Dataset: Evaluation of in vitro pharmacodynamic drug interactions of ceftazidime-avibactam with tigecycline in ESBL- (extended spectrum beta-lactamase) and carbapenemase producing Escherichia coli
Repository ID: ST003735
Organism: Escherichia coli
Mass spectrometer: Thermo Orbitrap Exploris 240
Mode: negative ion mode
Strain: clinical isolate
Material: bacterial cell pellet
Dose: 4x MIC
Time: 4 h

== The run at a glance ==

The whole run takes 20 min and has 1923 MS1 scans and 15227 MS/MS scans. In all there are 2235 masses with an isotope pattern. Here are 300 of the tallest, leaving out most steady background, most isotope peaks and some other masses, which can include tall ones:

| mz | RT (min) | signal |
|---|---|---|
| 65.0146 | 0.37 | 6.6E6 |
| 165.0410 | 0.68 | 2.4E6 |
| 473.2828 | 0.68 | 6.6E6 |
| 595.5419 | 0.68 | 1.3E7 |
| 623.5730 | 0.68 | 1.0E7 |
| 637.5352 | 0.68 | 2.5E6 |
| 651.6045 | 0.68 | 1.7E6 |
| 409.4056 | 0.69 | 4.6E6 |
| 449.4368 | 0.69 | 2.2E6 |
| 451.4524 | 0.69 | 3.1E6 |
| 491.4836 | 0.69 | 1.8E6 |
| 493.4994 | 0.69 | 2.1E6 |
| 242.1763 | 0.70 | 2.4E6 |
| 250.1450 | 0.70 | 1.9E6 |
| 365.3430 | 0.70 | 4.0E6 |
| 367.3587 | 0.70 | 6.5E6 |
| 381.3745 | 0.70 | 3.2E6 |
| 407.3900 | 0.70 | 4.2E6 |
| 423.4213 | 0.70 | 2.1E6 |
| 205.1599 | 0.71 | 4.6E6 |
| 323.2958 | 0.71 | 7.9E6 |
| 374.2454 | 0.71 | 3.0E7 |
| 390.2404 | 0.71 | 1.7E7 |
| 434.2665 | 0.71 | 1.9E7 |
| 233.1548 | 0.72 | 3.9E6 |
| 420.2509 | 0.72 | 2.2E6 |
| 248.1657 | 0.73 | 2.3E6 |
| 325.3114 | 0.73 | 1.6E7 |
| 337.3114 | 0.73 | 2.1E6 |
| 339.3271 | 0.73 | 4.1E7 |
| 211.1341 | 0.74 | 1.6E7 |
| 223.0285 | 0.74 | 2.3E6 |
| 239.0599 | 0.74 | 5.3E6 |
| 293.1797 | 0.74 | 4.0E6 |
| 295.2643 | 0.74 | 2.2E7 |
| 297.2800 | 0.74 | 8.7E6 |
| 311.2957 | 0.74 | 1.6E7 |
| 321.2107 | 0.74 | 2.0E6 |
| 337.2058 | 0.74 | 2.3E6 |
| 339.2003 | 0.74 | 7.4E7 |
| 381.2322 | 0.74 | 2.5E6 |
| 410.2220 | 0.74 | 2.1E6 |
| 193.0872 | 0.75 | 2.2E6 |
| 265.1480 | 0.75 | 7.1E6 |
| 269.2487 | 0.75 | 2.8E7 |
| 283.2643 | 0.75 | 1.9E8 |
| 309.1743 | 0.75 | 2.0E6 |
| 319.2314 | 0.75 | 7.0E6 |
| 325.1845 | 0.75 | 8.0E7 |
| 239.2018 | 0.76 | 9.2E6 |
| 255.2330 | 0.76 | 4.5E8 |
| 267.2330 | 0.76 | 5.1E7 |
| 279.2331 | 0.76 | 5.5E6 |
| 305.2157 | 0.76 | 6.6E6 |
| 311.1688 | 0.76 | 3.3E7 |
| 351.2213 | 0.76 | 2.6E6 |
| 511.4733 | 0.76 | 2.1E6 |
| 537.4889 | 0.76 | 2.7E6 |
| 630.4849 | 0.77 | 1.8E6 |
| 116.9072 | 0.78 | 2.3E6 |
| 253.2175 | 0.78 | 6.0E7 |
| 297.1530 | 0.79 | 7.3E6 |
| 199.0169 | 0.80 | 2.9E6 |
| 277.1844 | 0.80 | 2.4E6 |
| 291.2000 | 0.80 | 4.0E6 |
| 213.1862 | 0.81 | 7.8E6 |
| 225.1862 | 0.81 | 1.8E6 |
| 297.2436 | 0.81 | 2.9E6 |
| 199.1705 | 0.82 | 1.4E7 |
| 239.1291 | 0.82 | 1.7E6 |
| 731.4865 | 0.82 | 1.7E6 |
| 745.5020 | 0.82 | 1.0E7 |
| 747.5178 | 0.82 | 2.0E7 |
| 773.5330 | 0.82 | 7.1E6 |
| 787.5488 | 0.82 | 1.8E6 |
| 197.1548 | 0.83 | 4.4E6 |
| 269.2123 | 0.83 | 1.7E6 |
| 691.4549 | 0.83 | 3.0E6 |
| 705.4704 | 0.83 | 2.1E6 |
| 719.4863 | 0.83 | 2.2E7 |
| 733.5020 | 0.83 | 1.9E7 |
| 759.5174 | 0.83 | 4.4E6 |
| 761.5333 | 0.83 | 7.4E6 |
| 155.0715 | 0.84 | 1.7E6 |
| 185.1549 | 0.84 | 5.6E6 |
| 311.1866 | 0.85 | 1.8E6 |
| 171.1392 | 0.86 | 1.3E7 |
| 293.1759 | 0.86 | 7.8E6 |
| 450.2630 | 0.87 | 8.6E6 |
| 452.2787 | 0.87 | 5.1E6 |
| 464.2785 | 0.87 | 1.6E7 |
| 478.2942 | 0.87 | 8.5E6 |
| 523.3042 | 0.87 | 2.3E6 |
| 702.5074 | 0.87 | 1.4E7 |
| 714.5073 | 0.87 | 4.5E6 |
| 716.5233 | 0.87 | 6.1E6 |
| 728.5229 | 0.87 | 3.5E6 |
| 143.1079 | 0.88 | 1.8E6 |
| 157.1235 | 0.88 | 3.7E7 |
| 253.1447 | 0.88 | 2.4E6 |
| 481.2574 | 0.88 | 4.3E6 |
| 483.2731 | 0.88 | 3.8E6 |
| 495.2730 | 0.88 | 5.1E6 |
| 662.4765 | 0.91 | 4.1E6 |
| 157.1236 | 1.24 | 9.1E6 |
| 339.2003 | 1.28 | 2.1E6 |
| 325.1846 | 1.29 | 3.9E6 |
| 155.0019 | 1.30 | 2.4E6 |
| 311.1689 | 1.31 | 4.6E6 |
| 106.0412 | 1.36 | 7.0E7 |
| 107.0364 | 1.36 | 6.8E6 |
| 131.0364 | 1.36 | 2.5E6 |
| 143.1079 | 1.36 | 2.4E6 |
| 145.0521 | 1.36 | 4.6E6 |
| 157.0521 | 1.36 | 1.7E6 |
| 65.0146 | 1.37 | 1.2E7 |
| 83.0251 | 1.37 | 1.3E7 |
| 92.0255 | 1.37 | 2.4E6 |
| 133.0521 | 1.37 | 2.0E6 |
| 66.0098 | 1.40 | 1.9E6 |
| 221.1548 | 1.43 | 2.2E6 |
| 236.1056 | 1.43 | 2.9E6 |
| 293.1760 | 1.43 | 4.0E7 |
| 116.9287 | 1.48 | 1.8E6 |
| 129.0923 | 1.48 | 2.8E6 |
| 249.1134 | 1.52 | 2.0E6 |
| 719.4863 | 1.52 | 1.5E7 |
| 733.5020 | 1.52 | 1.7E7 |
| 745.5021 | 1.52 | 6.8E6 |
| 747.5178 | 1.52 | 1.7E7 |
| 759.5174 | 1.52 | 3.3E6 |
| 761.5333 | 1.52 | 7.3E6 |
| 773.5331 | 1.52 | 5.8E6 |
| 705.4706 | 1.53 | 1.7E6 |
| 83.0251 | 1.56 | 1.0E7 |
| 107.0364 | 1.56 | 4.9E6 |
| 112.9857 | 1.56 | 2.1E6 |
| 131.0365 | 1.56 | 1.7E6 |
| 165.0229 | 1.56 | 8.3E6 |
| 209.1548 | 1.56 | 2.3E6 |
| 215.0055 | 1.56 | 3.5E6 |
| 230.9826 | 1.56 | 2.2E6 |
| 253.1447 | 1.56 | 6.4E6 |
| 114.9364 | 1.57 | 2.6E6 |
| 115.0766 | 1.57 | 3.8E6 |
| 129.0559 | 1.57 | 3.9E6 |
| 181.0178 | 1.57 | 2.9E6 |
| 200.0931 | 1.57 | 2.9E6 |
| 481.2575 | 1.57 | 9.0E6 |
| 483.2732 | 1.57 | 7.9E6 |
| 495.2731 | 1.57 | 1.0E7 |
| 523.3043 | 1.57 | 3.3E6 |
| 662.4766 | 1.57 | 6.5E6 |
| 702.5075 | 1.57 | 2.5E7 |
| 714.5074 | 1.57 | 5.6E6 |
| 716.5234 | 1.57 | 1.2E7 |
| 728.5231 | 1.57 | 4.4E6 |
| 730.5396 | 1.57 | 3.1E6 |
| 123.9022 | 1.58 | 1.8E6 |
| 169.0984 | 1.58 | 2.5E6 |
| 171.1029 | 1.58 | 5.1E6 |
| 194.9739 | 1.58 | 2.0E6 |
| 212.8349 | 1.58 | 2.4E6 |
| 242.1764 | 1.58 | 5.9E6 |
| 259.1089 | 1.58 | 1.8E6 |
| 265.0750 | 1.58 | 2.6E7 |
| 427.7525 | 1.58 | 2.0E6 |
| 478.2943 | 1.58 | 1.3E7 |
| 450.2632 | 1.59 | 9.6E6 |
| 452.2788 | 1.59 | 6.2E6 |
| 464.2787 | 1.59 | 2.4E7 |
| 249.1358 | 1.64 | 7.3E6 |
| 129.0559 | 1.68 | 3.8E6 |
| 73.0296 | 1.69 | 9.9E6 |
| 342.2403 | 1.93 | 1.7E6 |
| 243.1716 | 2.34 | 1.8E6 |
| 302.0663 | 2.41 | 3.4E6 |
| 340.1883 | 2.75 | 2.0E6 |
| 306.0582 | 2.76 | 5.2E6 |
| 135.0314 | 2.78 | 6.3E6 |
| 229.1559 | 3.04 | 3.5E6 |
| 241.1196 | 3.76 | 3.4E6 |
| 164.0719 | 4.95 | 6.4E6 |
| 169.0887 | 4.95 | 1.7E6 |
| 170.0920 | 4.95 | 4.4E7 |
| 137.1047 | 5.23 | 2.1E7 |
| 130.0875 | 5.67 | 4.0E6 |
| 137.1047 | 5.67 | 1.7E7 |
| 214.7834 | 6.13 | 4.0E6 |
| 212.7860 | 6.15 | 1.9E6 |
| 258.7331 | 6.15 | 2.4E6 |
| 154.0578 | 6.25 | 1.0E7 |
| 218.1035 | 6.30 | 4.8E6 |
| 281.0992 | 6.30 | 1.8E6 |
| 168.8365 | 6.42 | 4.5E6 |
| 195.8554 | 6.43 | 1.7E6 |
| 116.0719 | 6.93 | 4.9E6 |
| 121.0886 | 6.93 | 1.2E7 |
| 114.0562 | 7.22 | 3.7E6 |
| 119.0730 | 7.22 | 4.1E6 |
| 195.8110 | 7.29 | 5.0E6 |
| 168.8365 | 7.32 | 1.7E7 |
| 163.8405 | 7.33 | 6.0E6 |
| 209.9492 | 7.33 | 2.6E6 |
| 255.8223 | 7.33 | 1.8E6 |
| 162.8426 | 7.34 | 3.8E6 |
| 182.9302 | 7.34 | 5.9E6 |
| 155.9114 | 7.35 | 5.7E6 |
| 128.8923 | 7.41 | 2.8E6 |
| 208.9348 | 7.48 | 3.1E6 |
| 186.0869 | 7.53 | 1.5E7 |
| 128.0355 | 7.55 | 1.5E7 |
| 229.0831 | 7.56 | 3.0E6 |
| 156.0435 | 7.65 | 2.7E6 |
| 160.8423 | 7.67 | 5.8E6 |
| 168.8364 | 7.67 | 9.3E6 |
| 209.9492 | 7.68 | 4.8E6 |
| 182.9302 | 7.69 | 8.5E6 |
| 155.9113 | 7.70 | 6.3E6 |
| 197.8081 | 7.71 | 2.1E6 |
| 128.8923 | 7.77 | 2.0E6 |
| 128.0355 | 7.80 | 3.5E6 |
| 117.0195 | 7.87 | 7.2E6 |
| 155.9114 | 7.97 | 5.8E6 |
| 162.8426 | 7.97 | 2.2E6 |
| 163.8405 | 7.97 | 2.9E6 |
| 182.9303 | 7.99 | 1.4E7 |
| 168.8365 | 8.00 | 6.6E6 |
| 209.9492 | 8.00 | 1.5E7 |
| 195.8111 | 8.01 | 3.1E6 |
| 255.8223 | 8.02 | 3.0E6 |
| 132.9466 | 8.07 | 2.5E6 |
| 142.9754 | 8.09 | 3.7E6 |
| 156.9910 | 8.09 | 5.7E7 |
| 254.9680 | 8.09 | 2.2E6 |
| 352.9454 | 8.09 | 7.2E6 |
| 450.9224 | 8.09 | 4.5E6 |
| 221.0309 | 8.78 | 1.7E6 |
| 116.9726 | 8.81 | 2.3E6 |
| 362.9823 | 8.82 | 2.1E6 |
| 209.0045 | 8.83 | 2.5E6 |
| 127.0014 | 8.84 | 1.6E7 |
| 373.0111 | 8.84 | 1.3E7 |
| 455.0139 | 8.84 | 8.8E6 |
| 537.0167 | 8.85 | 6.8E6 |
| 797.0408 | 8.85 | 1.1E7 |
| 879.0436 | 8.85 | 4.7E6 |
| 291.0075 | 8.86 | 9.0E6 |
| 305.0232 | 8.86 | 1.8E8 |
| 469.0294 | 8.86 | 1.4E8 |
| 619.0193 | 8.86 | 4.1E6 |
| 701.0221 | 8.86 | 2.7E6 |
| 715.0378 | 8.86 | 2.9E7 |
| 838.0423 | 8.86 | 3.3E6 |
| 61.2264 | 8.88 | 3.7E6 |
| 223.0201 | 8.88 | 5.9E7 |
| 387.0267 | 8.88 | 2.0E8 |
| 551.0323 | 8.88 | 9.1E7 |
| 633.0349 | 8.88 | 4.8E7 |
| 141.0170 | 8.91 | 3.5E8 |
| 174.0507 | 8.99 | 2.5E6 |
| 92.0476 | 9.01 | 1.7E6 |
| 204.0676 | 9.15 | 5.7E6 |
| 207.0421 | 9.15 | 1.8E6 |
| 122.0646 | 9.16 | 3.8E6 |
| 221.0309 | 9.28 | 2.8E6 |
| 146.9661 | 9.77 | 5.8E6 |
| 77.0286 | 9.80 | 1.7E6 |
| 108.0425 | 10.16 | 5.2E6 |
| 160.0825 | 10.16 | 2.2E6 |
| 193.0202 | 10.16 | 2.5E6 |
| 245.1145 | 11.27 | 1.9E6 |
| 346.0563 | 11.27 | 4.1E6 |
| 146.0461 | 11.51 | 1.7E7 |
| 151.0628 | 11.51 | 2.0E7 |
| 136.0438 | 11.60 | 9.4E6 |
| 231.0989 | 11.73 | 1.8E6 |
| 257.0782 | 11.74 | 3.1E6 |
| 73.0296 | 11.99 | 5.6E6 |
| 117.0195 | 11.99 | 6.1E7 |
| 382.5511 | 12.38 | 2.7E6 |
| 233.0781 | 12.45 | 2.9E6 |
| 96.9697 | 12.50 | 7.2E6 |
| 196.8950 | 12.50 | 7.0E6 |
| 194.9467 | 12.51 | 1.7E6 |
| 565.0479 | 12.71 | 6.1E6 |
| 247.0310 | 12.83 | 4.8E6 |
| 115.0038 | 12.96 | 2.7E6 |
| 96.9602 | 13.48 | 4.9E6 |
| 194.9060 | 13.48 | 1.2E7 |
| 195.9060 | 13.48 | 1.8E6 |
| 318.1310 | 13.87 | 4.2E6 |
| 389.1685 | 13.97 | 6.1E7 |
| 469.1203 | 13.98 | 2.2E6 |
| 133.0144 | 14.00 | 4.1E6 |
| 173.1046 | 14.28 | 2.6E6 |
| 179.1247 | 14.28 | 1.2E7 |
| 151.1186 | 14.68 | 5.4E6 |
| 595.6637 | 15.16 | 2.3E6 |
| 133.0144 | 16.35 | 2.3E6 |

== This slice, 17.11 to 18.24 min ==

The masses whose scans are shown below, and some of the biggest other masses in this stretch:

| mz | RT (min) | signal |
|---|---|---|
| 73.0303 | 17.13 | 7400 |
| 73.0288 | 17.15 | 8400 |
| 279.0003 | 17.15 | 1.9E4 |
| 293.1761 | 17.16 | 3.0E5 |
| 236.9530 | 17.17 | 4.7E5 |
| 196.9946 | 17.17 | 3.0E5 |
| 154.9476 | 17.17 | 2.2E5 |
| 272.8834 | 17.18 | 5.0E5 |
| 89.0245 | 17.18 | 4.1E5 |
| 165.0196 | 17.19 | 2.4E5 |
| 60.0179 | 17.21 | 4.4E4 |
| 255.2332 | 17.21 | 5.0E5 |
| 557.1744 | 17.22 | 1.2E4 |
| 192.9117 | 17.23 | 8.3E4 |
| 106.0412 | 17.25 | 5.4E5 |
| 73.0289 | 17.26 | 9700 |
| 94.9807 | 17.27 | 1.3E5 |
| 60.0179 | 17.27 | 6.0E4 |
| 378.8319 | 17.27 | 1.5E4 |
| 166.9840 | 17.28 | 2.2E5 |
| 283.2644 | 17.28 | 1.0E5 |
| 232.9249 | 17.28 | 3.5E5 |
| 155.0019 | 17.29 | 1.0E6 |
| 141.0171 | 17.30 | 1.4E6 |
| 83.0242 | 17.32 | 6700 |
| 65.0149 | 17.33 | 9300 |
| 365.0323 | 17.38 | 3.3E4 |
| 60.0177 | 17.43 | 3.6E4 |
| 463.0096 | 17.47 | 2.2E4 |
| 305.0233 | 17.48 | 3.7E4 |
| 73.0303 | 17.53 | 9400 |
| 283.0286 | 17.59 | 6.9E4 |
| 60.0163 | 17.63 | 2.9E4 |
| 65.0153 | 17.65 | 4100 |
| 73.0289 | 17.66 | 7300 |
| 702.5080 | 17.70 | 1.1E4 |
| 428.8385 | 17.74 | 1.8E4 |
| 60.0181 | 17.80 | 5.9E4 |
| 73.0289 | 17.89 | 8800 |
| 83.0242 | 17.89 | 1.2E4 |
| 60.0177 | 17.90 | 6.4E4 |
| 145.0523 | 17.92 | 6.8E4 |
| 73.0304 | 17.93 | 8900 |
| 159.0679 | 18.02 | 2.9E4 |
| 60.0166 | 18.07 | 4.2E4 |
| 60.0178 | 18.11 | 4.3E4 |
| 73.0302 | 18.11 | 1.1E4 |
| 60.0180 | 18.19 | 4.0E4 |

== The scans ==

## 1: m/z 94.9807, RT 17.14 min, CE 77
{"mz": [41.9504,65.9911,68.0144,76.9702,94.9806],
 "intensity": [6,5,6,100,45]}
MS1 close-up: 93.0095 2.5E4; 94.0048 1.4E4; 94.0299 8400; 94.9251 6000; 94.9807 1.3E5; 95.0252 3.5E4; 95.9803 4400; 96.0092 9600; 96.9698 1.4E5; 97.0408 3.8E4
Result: CH3O3S-; most likely CH4O3S as [M-H]-. No structure assigned. Confidence 0.76.
Peak formulas, by exact mass: 76.9702: CHO2S- (loss of H2O) | 94.9806: CH3O3S- precursor
Candidates for CH4O3S [M-H]-, with the chance of each: Methanesulfonic acid, CS(=O)(=O)O: 0.32 | C=S(=O)(O)O: 0.04 | other: 0.64

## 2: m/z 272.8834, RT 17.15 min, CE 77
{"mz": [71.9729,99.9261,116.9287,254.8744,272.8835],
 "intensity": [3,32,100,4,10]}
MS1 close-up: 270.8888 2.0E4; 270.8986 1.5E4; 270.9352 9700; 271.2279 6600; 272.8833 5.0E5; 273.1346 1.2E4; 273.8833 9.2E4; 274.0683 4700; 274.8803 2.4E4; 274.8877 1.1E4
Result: Reads as inorganic or metal-containing ion. A better scan would help confirm this. Confidence 0.78.

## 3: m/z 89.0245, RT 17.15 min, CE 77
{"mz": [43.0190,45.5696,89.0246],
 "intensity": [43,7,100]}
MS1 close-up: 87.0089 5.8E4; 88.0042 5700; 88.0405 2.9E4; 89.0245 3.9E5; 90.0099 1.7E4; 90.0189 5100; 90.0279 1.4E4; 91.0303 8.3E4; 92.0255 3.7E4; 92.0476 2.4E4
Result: Composition C3H5O3-; not identified further. A better scan would help confirm this. Confidence 0.98.
Peak formulas, by exact mass: 43.0190: C2H3O- (loss of CH2O2) | 89.0246: C3H5O3- precursor

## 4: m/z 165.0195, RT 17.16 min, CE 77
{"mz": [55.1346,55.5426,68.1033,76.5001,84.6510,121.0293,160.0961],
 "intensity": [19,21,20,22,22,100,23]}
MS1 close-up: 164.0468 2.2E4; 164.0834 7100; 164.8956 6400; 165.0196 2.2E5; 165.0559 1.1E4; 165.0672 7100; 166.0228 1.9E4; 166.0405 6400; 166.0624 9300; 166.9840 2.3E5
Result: Composition C8H5O4-; not identified further. A better scan would help confirm this. Much of the strong signal is not assigned to this ion.

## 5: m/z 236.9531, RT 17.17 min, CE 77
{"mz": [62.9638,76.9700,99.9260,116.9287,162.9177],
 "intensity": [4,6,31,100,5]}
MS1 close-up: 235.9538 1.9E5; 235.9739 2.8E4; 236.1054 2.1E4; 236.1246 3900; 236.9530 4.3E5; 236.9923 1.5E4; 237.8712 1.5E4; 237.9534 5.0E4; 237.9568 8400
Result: Reads as metal adduct ion. Confidence 0.53.

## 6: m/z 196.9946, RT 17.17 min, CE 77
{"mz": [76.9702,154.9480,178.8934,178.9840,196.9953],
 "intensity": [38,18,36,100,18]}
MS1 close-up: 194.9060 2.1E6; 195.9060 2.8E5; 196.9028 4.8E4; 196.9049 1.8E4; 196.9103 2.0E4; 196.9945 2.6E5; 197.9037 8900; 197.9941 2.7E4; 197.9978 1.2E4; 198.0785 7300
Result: Reads as inorganic or metal-containing ion. Confidence 0.80.

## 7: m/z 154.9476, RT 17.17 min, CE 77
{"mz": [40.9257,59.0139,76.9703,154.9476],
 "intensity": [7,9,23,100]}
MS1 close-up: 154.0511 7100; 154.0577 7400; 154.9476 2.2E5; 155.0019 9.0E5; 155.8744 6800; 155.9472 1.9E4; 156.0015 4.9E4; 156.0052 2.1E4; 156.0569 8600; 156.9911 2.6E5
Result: Reads as inorganic or metal-containing ion. Confidence 0.80. The spectrum may be mixed.

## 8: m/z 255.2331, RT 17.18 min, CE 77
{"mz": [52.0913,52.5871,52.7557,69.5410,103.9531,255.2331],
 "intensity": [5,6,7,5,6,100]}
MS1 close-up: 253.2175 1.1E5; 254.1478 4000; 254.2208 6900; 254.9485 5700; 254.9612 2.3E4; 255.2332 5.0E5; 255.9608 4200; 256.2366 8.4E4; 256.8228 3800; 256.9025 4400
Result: Composition C16H31O2-; not identified further. A better scan would help confirm this.

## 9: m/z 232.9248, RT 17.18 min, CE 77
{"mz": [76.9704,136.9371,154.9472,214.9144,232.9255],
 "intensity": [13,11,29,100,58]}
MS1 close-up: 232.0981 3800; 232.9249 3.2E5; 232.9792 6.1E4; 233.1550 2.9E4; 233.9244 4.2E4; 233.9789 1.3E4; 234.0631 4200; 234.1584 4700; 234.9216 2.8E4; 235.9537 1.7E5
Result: Reads as inorganic or metal-containing ion. Confidence 0.80.

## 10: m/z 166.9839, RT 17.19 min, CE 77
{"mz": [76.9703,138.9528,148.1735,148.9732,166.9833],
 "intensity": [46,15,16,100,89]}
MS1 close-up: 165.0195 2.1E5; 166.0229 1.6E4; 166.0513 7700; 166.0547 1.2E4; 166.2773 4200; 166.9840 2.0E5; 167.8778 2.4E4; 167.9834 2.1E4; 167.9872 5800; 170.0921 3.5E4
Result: Reads as inorganic or metal-containing ion. Confidence 0.80.

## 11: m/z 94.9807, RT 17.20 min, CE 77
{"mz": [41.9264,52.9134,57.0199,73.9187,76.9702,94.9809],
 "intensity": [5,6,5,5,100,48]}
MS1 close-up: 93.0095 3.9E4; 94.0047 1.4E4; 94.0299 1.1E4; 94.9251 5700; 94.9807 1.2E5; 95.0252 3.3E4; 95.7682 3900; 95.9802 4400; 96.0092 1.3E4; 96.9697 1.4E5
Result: Composition CH3O3S-; not identified further. A better scan would help confirm this. Confidence 0.94.
Peak formulas, by exact mass: 76.9702: CHO2S- (loss of H2O) | 94.9809: CH3O3S- precursor
Candidates for CH4O3S [M-H]-, with the chance of each: C=S(=O)(O)O: 0.08 | Methanesulfonic acid, CS(=O)(=O)O: 0.05 | other: 0.87

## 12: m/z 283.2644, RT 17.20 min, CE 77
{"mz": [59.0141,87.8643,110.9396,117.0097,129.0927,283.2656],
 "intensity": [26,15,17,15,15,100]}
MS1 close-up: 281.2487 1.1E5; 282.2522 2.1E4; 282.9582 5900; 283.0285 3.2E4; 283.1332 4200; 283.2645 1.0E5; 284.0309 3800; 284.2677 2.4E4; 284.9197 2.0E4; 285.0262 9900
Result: Composition C18H35O2-; not identified further.

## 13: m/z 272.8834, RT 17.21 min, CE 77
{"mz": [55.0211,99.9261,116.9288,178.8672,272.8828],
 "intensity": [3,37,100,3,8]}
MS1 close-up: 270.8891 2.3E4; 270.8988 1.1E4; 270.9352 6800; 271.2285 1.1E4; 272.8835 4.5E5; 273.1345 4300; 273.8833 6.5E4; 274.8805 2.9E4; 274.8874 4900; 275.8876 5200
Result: Reads as inorganic or metal-containing ion. Confidence 0.65.

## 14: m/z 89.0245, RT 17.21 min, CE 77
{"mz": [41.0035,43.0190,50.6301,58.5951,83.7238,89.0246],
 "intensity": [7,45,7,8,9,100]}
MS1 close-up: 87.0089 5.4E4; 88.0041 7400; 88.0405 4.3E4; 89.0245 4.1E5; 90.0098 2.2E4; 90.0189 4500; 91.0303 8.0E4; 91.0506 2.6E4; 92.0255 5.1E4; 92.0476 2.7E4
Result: Composition C3H5O3-; not identified further. Confidence 1.00.
Peak formulas, by exact mass: 41.0035: C2HO- (loss of CH4O2) | 43.0190: C2H3O- (loss of CH2O2) | 89.0246: C3H5O3- precursor

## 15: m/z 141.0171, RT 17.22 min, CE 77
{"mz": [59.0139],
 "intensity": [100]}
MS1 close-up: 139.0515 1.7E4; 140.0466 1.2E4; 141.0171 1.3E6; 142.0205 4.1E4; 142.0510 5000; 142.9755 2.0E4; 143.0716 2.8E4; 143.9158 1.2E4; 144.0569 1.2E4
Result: Tentative composition C4H6NaO4-. Another ion of the same compound would help confirm this. Confidence 0.88.
Peak formulas, by exact mass: 59.0139: C2H3O2- (loss of C2H3NaO2)

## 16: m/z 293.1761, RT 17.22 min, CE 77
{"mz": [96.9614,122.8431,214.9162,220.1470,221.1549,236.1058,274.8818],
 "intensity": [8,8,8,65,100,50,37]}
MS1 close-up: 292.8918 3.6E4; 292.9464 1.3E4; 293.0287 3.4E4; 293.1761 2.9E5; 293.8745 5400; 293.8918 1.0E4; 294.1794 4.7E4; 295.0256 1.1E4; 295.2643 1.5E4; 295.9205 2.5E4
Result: Candidate ion formulas, none certain: C17H25O4- 0.82.

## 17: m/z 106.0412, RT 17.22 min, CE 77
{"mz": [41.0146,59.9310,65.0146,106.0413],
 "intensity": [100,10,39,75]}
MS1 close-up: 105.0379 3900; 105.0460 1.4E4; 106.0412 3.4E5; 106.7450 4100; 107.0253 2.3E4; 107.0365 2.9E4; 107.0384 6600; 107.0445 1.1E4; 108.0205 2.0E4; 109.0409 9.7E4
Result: C5H4N3-; most likely C5H5N3 as [M-H]-. No structure assigned. Confidence 0.89.
Peak formulas, by exact mass: 65.0146: C3HN2- (loss of C2H3N) | 106.0413: C5H4N3- precursor

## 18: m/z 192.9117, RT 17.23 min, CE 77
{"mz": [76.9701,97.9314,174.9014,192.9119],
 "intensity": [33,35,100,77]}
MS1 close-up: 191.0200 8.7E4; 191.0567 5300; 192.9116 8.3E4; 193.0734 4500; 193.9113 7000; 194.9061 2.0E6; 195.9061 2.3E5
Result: Reads as inorganic or metal-containing ion. A better scan would help confirm this. Confidence 0.78.

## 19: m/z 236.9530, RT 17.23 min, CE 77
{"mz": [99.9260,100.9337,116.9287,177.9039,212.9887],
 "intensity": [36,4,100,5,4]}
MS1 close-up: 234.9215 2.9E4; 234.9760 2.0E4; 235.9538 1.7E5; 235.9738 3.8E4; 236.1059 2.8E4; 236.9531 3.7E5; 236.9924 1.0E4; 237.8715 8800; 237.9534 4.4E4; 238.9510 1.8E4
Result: Probably not a sample metabolite as such: iron adduct ion, FeC5H9O5S-. Confidence 0.60.

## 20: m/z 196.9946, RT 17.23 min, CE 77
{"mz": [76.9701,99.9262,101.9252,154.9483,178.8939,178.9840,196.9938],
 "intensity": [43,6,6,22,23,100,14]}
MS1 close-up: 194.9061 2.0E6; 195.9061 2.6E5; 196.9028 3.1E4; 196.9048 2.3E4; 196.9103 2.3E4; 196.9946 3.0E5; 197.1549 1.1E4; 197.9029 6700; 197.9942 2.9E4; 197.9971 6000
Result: Reads as inorganic or metal-containing ion. Confidence 0.80.

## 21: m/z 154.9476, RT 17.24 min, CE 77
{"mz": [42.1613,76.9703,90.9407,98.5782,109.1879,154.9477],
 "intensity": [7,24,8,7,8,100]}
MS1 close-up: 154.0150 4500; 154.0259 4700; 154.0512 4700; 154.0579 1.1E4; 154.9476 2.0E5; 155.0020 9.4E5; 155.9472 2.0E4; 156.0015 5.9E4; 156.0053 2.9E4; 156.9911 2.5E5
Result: Composition C2H3O4S2-; not identified further. A better scan would help confirm this. The spectrum may be mixed.

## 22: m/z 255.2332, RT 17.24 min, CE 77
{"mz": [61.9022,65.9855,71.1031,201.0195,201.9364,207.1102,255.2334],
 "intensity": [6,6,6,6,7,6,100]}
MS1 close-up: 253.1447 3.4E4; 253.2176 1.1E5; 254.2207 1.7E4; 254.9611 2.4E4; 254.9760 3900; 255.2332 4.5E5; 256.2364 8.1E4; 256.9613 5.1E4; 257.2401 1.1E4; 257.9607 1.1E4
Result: Tentative composition C16H31O2-.

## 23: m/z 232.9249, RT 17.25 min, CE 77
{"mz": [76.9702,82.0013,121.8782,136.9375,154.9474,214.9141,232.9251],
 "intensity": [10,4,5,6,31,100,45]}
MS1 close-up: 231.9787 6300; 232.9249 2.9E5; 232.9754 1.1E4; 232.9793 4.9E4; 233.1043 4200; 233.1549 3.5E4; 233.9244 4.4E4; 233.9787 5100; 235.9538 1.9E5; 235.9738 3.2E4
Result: Reads as inorganic or metal-containing ion. Confidence 0.80.

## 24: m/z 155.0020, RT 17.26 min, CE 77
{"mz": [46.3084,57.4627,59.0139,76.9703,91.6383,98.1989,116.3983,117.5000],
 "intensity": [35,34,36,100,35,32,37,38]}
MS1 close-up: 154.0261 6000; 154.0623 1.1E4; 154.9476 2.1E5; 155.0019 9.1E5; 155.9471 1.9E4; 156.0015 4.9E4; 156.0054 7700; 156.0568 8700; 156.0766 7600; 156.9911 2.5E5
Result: Tentative composition C3H7O5S-.

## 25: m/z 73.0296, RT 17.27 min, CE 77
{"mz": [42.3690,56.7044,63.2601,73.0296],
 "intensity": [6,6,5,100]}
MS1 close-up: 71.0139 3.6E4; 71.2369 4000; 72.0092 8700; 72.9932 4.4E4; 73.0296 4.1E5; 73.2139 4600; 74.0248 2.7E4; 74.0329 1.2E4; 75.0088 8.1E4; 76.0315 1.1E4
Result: Composition C3H5O2-; not identified further. A better scan would help confirm this.

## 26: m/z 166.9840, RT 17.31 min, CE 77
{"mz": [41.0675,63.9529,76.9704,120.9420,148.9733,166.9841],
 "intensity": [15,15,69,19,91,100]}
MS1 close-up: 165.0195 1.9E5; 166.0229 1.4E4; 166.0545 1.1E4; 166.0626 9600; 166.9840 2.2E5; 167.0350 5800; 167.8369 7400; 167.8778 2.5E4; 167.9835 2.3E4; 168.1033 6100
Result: Tentative composition C4H7O3S2-. Confidence 0.54.
Peak formulas, by exact mass: 76.9704: CHO2S- (loss of C3H6OS) | 120.9420: C2HO2S2- (loss of C2H6O) | 148.9733: C4H5O2S2- (loss of H2O) | 166.9841: C4H7O3S2- precursor

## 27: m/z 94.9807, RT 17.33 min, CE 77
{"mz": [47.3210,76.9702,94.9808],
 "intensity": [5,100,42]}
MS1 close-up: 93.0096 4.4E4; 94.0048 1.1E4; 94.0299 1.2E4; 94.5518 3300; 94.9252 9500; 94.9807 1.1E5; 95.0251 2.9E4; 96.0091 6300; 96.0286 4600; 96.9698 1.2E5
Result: CH3O3S-; most likely CH4O3S as [M-H]-. No structure assigned. A better scan would help confirm this. Confidence 0.78.
Peak formulas, by exact mass: 76.9702: CHO2S- (loss of H2O) | 94.9808: CH3O3S- precursor
Candidates for CH4O3S [M-H]-, with the chance of each: Methanesulfonic acid, CS(=O)(=O)O: 0.29 | C=S(=O)(O)O: 0.05 | hydroxymethanesulfinic acid, O=S(O)CO: 0.03 | other: 0.63

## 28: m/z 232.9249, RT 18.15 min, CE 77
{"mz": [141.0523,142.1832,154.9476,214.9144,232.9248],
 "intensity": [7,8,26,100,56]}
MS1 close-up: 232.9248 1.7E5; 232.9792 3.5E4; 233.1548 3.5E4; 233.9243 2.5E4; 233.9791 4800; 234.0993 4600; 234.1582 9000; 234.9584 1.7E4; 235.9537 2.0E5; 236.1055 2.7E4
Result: Reads as inorganic or metal-containing ion. Confidence 0.65.

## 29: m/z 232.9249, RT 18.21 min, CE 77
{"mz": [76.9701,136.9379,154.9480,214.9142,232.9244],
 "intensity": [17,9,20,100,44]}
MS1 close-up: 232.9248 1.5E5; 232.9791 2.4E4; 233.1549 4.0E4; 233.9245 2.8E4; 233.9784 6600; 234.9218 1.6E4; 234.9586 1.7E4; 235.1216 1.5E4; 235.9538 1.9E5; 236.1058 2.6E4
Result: Reads as inorganic or metal-containing ion. Confidence 0.80.

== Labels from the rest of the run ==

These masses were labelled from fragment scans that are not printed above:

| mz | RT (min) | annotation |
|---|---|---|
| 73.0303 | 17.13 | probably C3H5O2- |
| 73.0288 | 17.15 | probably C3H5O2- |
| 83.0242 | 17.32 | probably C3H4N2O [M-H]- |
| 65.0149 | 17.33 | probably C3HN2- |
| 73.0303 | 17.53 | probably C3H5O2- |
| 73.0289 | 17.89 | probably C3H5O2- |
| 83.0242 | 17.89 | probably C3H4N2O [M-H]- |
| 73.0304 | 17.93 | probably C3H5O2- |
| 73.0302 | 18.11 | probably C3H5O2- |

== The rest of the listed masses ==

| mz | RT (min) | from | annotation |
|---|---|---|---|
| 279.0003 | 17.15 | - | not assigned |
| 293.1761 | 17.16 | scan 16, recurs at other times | not assigned (perhaps background, or a peak's tail) |
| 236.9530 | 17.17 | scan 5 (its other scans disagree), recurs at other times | probably a metal adduct ion (perhaps background, or a peak's tail) |
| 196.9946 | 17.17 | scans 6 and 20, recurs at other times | probably an inorganic or metal-containing ion (perhaps background, or a peak's tail) |
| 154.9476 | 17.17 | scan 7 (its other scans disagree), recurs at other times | probably an inorganic or metal-containing ion (perhaps background, or a peak's tail) |
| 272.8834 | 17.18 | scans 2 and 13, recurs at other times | probably an inorganic or metal-containing ion (perhaps background, or a peak's tail) |
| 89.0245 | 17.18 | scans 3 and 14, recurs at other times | probably C3H5O3- (perhaps background, or a peak's tail) |
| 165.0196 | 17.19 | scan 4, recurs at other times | probably C8H5O4- (the spectrum may be mixed) (perhaps background, or a peak's tail) |
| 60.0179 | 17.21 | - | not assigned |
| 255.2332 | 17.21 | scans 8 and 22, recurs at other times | probably C16H31O2- (perhaps background, or a peak's tail) |
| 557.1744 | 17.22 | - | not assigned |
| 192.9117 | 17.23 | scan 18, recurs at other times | probably an inorganic or metal-containing ion (perhaps background, or a peak's tail) |
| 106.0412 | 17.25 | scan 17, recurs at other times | probably C5H5N3 [M-H]- (perhaps background, or a peak's tail) |
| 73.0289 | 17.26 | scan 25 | probably C3H5O2- |
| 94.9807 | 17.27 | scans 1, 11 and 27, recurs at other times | probably CH4O3S [M-H]- (perhaps background, or a peak's tail) |
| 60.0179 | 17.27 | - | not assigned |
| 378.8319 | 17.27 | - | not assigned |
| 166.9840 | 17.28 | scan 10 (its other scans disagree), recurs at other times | probably an inorganic or metal-containing ion (perhaps background, or a peak's tail) |
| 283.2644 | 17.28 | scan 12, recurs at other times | probably C18H35O2- (perhaps background, or a peak's tail) |
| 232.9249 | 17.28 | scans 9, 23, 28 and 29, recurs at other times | probably an inorganic or metal-containing ion (perhaps background, or a peak's tail) |
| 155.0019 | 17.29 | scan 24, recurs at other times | tentatively C3H7O5S- (perhaps background, or a peak's tail) |
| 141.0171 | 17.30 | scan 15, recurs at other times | tentatively C4H6NaO4- (perhaps background, or a peak's tail) |
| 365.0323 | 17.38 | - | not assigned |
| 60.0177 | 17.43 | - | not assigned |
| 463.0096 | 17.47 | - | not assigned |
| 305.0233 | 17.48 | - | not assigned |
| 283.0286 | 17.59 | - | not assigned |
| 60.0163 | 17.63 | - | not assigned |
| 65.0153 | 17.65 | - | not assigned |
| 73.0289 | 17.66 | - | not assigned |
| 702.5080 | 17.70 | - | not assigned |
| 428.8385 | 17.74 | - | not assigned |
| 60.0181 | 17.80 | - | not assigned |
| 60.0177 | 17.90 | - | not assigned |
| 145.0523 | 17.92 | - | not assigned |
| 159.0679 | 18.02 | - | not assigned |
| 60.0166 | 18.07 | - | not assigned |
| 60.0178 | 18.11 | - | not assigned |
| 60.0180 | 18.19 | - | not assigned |